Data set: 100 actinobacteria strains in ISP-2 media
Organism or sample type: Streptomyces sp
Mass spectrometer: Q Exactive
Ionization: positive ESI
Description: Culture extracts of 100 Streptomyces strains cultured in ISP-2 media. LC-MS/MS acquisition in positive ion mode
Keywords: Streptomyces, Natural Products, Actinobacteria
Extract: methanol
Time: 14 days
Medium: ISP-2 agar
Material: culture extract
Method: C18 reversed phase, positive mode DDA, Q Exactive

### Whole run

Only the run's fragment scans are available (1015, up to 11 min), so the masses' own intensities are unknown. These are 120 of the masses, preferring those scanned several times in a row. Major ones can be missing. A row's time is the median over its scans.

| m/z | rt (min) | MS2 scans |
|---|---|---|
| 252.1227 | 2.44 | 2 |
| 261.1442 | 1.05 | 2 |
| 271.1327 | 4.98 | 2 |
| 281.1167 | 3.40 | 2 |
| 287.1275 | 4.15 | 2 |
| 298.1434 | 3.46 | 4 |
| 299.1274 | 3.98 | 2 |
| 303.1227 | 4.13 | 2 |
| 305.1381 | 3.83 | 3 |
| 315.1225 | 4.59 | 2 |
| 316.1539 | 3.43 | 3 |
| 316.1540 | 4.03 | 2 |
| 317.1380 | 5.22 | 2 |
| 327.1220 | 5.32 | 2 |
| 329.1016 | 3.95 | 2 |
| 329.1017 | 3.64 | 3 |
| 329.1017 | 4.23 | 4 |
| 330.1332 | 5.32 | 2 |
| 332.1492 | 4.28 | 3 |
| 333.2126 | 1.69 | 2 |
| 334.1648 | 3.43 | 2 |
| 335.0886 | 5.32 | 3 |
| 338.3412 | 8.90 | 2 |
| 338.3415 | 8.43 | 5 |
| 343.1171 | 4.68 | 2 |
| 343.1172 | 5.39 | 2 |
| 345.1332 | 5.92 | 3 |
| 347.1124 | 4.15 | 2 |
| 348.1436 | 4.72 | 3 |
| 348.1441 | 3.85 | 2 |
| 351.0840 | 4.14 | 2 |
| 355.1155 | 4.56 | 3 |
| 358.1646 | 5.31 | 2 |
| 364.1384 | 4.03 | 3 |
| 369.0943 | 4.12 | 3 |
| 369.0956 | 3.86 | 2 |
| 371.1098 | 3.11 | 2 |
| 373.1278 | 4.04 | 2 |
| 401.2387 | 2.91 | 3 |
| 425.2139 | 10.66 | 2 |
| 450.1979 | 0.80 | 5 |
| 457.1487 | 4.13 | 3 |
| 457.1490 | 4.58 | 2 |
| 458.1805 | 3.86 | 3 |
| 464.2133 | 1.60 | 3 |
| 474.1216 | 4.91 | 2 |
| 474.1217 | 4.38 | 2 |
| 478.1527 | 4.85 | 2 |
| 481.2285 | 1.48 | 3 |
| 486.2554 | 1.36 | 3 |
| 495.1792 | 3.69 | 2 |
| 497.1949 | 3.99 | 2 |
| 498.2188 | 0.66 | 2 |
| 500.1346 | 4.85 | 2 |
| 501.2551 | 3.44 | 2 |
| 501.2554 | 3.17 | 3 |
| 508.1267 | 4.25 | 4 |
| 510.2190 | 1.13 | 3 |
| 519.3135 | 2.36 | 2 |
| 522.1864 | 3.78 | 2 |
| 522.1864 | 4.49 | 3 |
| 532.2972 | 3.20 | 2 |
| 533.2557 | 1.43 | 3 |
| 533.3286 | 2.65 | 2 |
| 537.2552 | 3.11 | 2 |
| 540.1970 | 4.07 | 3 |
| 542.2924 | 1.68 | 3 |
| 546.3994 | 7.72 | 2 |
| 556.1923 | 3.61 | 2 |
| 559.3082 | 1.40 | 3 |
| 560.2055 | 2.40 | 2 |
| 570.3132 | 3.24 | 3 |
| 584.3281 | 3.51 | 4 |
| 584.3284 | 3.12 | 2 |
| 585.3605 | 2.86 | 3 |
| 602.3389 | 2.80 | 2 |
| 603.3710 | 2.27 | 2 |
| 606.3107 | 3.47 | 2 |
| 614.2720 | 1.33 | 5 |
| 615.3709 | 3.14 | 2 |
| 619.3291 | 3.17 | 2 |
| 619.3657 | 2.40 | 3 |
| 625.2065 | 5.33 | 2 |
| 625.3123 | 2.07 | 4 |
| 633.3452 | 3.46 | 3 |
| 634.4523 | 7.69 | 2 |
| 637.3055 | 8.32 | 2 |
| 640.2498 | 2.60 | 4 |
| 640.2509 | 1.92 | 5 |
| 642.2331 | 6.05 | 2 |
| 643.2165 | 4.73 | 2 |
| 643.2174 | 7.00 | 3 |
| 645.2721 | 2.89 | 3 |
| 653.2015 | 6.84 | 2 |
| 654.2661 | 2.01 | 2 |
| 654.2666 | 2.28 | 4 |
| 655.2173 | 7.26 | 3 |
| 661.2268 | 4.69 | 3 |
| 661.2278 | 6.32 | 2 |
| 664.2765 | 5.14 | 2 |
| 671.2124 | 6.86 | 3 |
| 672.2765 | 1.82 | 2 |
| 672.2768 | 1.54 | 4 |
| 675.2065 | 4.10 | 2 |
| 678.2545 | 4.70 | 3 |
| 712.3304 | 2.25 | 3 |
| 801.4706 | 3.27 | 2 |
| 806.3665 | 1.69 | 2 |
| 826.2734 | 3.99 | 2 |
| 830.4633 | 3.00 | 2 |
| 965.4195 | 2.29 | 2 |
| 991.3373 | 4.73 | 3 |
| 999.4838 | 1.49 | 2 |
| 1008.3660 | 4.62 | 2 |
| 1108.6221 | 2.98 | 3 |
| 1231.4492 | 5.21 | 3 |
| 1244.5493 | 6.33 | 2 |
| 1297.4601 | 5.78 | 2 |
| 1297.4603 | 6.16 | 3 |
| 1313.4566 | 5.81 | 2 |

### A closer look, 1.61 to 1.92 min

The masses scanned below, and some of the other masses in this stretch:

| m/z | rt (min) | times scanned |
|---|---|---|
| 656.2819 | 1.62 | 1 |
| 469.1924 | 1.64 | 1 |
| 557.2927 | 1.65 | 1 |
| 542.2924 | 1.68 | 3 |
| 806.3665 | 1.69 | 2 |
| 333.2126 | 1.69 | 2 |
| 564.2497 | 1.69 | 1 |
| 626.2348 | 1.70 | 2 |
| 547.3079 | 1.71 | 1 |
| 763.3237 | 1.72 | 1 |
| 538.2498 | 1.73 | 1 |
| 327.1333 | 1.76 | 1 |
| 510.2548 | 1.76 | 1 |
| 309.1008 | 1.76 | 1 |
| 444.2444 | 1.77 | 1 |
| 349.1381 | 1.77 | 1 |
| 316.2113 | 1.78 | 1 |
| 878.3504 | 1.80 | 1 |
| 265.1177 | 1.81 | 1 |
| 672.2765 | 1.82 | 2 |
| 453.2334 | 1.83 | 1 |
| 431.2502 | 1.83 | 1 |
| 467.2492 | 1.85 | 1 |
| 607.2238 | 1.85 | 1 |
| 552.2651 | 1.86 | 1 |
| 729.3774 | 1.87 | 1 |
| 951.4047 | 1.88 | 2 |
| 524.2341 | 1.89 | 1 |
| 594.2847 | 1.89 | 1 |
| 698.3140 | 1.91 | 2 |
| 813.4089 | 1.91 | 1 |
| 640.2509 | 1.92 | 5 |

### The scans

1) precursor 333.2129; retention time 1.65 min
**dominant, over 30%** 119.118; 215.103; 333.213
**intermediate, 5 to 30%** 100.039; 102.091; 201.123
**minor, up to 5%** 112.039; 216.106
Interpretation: C14H29N4O5+; most likely C14H28N4O5 as [M+H]+. No structure assigned. Confidence 0.96.
Ranked candidates for C14H28N4O5 [M+H]+:
NCCCCCN(O)C(=O)CCC(=O)NCCCCC[N+](=O)[O-] (in silico) 18%
not listed 82%

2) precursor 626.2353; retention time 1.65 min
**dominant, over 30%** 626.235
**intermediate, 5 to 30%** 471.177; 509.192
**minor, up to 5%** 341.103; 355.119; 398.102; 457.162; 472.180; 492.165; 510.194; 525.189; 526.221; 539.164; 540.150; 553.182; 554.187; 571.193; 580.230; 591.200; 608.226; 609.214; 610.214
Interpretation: Losses from the precursor: H2O to 608.226, H2O + NH3 to 591.200, CH2O2 to 580.230. Candidate ion formulas, none certain: C31H36N3O11+ 0.19. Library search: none.

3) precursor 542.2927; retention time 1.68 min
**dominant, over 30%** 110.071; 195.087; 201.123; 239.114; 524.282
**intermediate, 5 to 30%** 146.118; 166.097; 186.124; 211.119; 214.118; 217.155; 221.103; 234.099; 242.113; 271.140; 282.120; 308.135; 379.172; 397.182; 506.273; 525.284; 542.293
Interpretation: C23H40N7O8+; most likely C23H39N7O8 as [M+H]+. No structure assigned. Confidence 1.00. Class: Polypeptides.

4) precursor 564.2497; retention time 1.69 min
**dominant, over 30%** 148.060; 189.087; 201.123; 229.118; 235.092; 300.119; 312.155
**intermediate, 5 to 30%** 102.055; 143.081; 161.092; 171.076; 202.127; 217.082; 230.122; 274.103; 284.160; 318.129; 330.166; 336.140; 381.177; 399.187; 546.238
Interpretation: Best ion formula, uncertain: C22H38N5O12+. Confidence 0.62.
Ranked candidates for C22H37N5O12 [M+H]+:
CC(C)CC(NC(=O)C(CO)NC(=O)C(N)CCC(=O)O)C(=O)NC(CO)C(=O)NC(CCC(=O)O)C(=O)O 9%
CCC(C)C(NC(=O)C(N)CC(=O)O)C(=O)NC(C(=O)NC(CO)C(=O)NC(CCC(=O)O)C(=O)O)C(C)O (in silico) 8%
CC(C)C(N)C(=O)NC(CCC(=O)O)C(=O)NC(C(=O)NC(CCC(=O)O)C(=O)NC(CO)C(=O)O)C(C)O (in silico) 3%
not listed 80%

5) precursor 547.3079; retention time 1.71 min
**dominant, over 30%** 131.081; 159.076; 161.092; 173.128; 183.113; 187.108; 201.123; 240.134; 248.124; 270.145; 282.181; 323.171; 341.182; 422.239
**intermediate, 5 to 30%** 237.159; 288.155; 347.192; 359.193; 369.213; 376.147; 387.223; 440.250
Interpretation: Best ion formula, uncertain: C23H43N6O9+. Confidence 0.77.

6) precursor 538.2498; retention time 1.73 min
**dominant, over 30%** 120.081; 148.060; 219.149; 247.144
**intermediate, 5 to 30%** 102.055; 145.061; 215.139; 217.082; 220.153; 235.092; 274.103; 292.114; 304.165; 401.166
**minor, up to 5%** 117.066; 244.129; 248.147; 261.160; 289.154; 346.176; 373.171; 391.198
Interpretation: Best ion formula, uncertain: C24H36N5O9+. Confidence 0.72.

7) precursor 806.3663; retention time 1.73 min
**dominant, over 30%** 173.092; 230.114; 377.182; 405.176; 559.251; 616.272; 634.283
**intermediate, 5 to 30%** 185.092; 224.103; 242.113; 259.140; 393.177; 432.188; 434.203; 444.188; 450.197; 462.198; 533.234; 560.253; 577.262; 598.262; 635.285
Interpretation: Fragments with one fitting formula: 173.092 C7H13N2O3+. No formula scored well. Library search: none.

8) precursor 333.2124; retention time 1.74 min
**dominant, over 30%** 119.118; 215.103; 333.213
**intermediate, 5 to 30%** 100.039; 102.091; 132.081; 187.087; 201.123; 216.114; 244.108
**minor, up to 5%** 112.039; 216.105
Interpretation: C14H29N4O5+; most likely C14H28N4O5 as [M+H]+. No structure assigned. Confidence 0.94.
Ranked candidates for C14H28N4O5 [M+H]+:
NCCCCCN(O)C(=O)CCC(=O)NCCCCC[N+](=O)[O-] (in silico) 18%
not listed 82%

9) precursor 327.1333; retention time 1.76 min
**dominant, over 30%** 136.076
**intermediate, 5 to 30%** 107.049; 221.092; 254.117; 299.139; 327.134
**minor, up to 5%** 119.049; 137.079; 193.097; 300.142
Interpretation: Losses from the precursor: CO to 299.139. [M+H]+ of C18H18N2O4; probably O=C1NC(Cc2ccc(O)cc2)C(=O)NC1Cc1ccc(O)cc1 or a near isomer. Confidence 0.78. Class: Carboxylic acids and derivatives.

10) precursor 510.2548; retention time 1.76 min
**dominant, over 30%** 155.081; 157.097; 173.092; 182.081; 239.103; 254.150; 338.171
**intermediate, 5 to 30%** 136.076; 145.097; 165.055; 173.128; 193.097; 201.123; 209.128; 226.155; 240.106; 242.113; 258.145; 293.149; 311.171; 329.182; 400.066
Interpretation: Best ion formula, uncertain: C23H36N5O8+. Confidence 0.67.

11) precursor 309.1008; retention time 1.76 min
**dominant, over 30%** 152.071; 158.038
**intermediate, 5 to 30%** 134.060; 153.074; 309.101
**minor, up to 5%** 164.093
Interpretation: Fragments with one fitting formula: 152.071 C8H10NO2+. Candidate ion formulas, none certain: C13H17N4O3S+ 0.65. If right, neutral C13H16N4O3S, [M+H]+. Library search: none.

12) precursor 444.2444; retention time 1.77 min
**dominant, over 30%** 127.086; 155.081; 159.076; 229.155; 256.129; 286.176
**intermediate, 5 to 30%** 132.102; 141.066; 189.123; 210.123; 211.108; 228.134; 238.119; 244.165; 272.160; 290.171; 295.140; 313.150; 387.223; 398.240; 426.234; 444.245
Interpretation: C19H34N5O7+; most likely C19H33N5O7 as [M+H]+. No structure assigned. Confidence 0.99. Class: Polypeptides.
Ranked candidates for C19H33N5O7 [M+H]+:
CC(C)CC(NC(=O)CNC(=O)C(NC(=O)C1CCCN1C(=O)CN)C(C)O)C(=O)O (in silico) 8%
CCC(C)C(NC(=O)CNC(=O)C(NC(=O)C1CCCN1C(=O)CN)C(C)O)C(=O)O (in silico) 4%
not listed 88%

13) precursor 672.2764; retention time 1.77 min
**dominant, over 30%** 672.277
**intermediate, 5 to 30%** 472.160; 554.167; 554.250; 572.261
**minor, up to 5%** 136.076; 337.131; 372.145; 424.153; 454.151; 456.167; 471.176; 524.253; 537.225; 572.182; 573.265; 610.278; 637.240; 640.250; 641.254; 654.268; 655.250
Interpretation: Losses from the precursor: NH3 to 655.250, H2O to 654.268. Fragments with one fitting formula: 136.076 C8H10NO+. Candidate ion formulas, none certain: C33H42N3O12+ 0.49. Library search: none.

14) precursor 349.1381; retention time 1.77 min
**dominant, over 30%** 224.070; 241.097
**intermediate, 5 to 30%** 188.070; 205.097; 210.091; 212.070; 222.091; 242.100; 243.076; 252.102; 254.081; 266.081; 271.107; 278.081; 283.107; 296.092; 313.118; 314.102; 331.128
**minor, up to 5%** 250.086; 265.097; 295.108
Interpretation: Losses from the precursor: H2O to 331.128, H2O + NH3 to 314.102. Best ion formula, uncertain: C17H21N2O6+. Another ion of the same compound would help confirm this. Confidence 0.59.

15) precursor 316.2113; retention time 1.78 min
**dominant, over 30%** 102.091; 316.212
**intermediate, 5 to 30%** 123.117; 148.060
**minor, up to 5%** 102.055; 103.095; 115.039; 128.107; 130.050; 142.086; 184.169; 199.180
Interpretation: Best ion formula, uncertain: C16H30NO5+. Confidence 0.84.
Ranked candidates for C16H29NO5 [M+H]+:
CC1(C)CC(OC(=O)CCCC(=O)O)CC(C)(C)N1CCO (in silico) 12%
not listed 88%

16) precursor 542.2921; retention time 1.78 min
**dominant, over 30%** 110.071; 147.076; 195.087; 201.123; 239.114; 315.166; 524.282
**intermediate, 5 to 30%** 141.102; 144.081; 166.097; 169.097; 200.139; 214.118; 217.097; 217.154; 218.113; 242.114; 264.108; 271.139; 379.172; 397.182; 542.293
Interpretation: C23H40N7O8+; most likely C23H39N7O8 as [M+H]+. No structure assigned. Confidence 0.96. Class: Polypeptides.

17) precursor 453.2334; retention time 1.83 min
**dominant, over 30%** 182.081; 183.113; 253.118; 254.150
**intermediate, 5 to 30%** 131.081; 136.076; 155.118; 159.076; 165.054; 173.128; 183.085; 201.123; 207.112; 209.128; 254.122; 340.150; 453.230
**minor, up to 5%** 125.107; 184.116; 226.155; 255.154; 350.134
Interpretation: C21H33N4O7+; most likely C21H32N4O7 as [M+H]+. No structure assigned. Confidence 0.99. Class: Polypeptides.
Ranked candidates for C21H32N4O7 [M+H]+:
CC(C)CC(N)C(=O)NC(CO)C(=O)NC(C)C(=O)NC(Cc1ccc(O)cc1)C(=O)O (in silico) 8%
CCC(C)C(N)C(=O)NC(CO)C(=O)NC(C)C(=O)NC(Cc1ccc(O)cc1)C(=O)O (in silico) 7%
not listed 85%

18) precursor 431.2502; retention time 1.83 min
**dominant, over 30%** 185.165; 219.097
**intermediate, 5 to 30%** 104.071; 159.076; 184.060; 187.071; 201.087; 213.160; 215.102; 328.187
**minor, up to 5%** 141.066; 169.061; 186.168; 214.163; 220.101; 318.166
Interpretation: Best ion formula, uncertain: C19H35N4O7+. Confidence 0.68.

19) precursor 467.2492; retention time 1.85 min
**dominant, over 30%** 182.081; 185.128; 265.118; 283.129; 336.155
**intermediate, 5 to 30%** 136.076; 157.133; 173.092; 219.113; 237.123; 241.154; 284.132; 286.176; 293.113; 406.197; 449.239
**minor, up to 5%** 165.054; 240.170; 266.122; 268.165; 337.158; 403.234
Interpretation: C22H35N4O7+; most likely C22H34N4O7 as [M+H]+. No structure assigned. Confidence 1.00. Class: Polypeptides.
Ranked candidates for C22H34N4O7 [M+H]+:
CCC(C)C(N)C(=O)NC(C)C(=O)NC(C(=O)NC(Cc1ccc(O)cc1)C(=O)O)C(C)O (in silico) 8%
CC(C)CC(N)C(=O)NC(C)C(=O)NC(C(=O)NC(Cc1ccc(O)cc1)C(=O)O)C(C)O (in silico) 6%
not listed 86%

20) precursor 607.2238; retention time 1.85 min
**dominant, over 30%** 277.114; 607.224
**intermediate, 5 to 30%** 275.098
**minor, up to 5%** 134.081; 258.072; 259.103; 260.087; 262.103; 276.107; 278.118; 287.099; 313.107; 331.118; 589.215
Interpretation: Fragments with one fitting formula: 134.081 C5H12NO3+. Candidate ion formulas, none certain: C27H35N4O12+ 0.31. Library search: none.

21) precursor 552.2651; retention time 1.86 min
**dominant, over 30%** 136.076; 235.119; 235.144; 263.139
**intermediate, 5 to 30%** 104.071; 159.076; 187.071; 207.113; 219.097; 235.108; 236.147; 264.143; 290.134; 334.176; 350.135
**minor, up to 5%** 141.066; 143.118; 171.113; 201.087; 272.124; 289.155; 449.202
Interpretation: Best ion formula, uncertain: C25H38N5O9+. Another ion of the same compound would help confirm this. Confidence 0.62.

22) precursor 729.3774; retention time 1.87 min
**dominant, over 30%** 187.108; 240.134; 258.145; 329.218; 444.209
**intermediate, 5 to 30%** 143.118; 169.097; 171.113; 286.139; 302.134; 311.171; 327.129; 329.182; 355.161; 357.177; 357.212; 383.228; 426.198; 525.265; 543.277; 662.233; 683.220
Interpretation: Fragments with one fitting formula: 171.113 C8H15N2O2+, 143.118 C7H15N2O+. No formula scored well. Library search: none.

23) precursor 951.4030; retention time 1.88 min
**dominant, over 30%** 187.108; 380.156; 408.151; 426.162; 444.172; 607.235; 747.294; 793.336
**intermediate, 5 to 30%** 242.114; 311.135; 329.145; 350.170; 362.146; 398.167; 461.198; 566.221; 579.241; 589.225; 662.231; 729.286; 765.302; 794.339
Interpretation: No formula scored well. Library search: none.

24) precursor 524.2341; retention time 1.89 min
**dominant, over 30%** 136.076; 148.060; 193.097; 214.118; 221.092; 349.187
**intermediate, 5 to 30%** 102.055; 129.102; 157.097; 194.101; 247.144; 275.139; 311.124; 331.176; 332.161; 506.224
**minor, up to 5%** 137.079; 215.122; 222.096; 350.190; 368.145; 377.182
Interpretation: Best ion formula, uncertain: C23H34N5O9+. Confidence 0.68.

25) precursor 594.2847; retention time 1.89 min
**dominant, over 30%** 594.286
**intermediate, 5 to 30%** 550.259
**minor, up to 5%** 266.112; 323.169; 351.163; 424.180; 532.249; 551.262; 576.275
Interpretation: Losses from the precursor: H2O to 576.275. Best ion formula, uncertain: C24H41N7NaO9+. Confidence 0.81.

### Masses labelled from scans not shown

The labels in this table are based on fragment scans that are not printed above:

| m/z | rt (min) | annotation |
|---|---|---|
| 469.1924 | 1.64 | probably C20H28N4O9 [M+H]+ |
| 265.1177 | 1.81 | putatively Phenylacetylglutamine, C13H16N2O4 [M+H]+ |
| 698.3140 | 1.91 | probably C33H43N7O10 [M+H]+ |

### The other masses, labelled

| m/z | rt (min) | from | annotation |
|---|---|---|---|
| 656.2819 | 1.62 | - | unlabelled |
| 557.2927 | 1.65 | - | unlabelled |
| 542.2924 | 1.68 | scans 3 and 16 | probably C23H39N7O8 [M+H]+ |
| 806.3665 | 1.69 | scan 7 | unlabelled |
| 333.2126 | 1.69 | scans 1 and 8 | probably C14H28N4O5 [M+H]+ |
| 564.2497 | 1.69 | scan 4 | tentatively C22H38N5O12+ |
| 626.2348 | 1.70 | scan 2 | unlabelled |
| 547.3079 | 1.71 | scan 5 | tentatively C23H43N6O9+ |
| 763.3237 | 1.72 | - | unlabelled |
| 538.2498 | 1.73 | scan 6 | tentatively C24H36N5O9+ |
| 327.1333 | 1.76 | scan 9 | likely O=C1NC(Cc2ccc(O)cc2)C(=O)NC1Cc1ccc(O)cc1 or an isomer, C18H18N2O4 [M+H]+ |
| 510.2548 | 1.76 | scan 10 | tentatively C23H36N5O8+ |
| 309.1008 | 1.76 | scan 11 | unlabelled |
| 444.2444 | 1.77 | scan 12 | probably C19H33N5O7 [M+H]+ |
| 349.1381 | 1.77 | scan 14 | tentatively C17H21N2O6+ |
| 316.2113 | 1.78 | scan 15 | tentatively C16H30NO5+ |
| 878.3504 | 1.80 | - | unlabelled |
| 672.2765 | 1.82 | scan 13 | unlabelled |
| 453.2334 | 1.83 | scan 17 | probably C21H32N4O7 [M+H]+ |
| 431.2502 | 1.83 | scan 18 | tentatively C19H35N4O7+ |
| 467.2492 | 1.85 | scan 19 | probably C22H34N4O7 [M+H]+ |
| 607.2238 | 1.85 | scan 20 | unlabelled |
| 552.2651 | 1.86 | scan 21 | tentatively C25H38N5O9+ |
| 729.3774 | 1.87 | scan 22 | unlabelled |
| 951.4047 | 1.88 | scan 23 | unlabelled |
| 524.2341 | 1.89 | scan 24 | tentatively C23H34N5O9+ |
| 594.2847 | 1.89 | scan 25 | tentatively C24H41N7NaO9+ |
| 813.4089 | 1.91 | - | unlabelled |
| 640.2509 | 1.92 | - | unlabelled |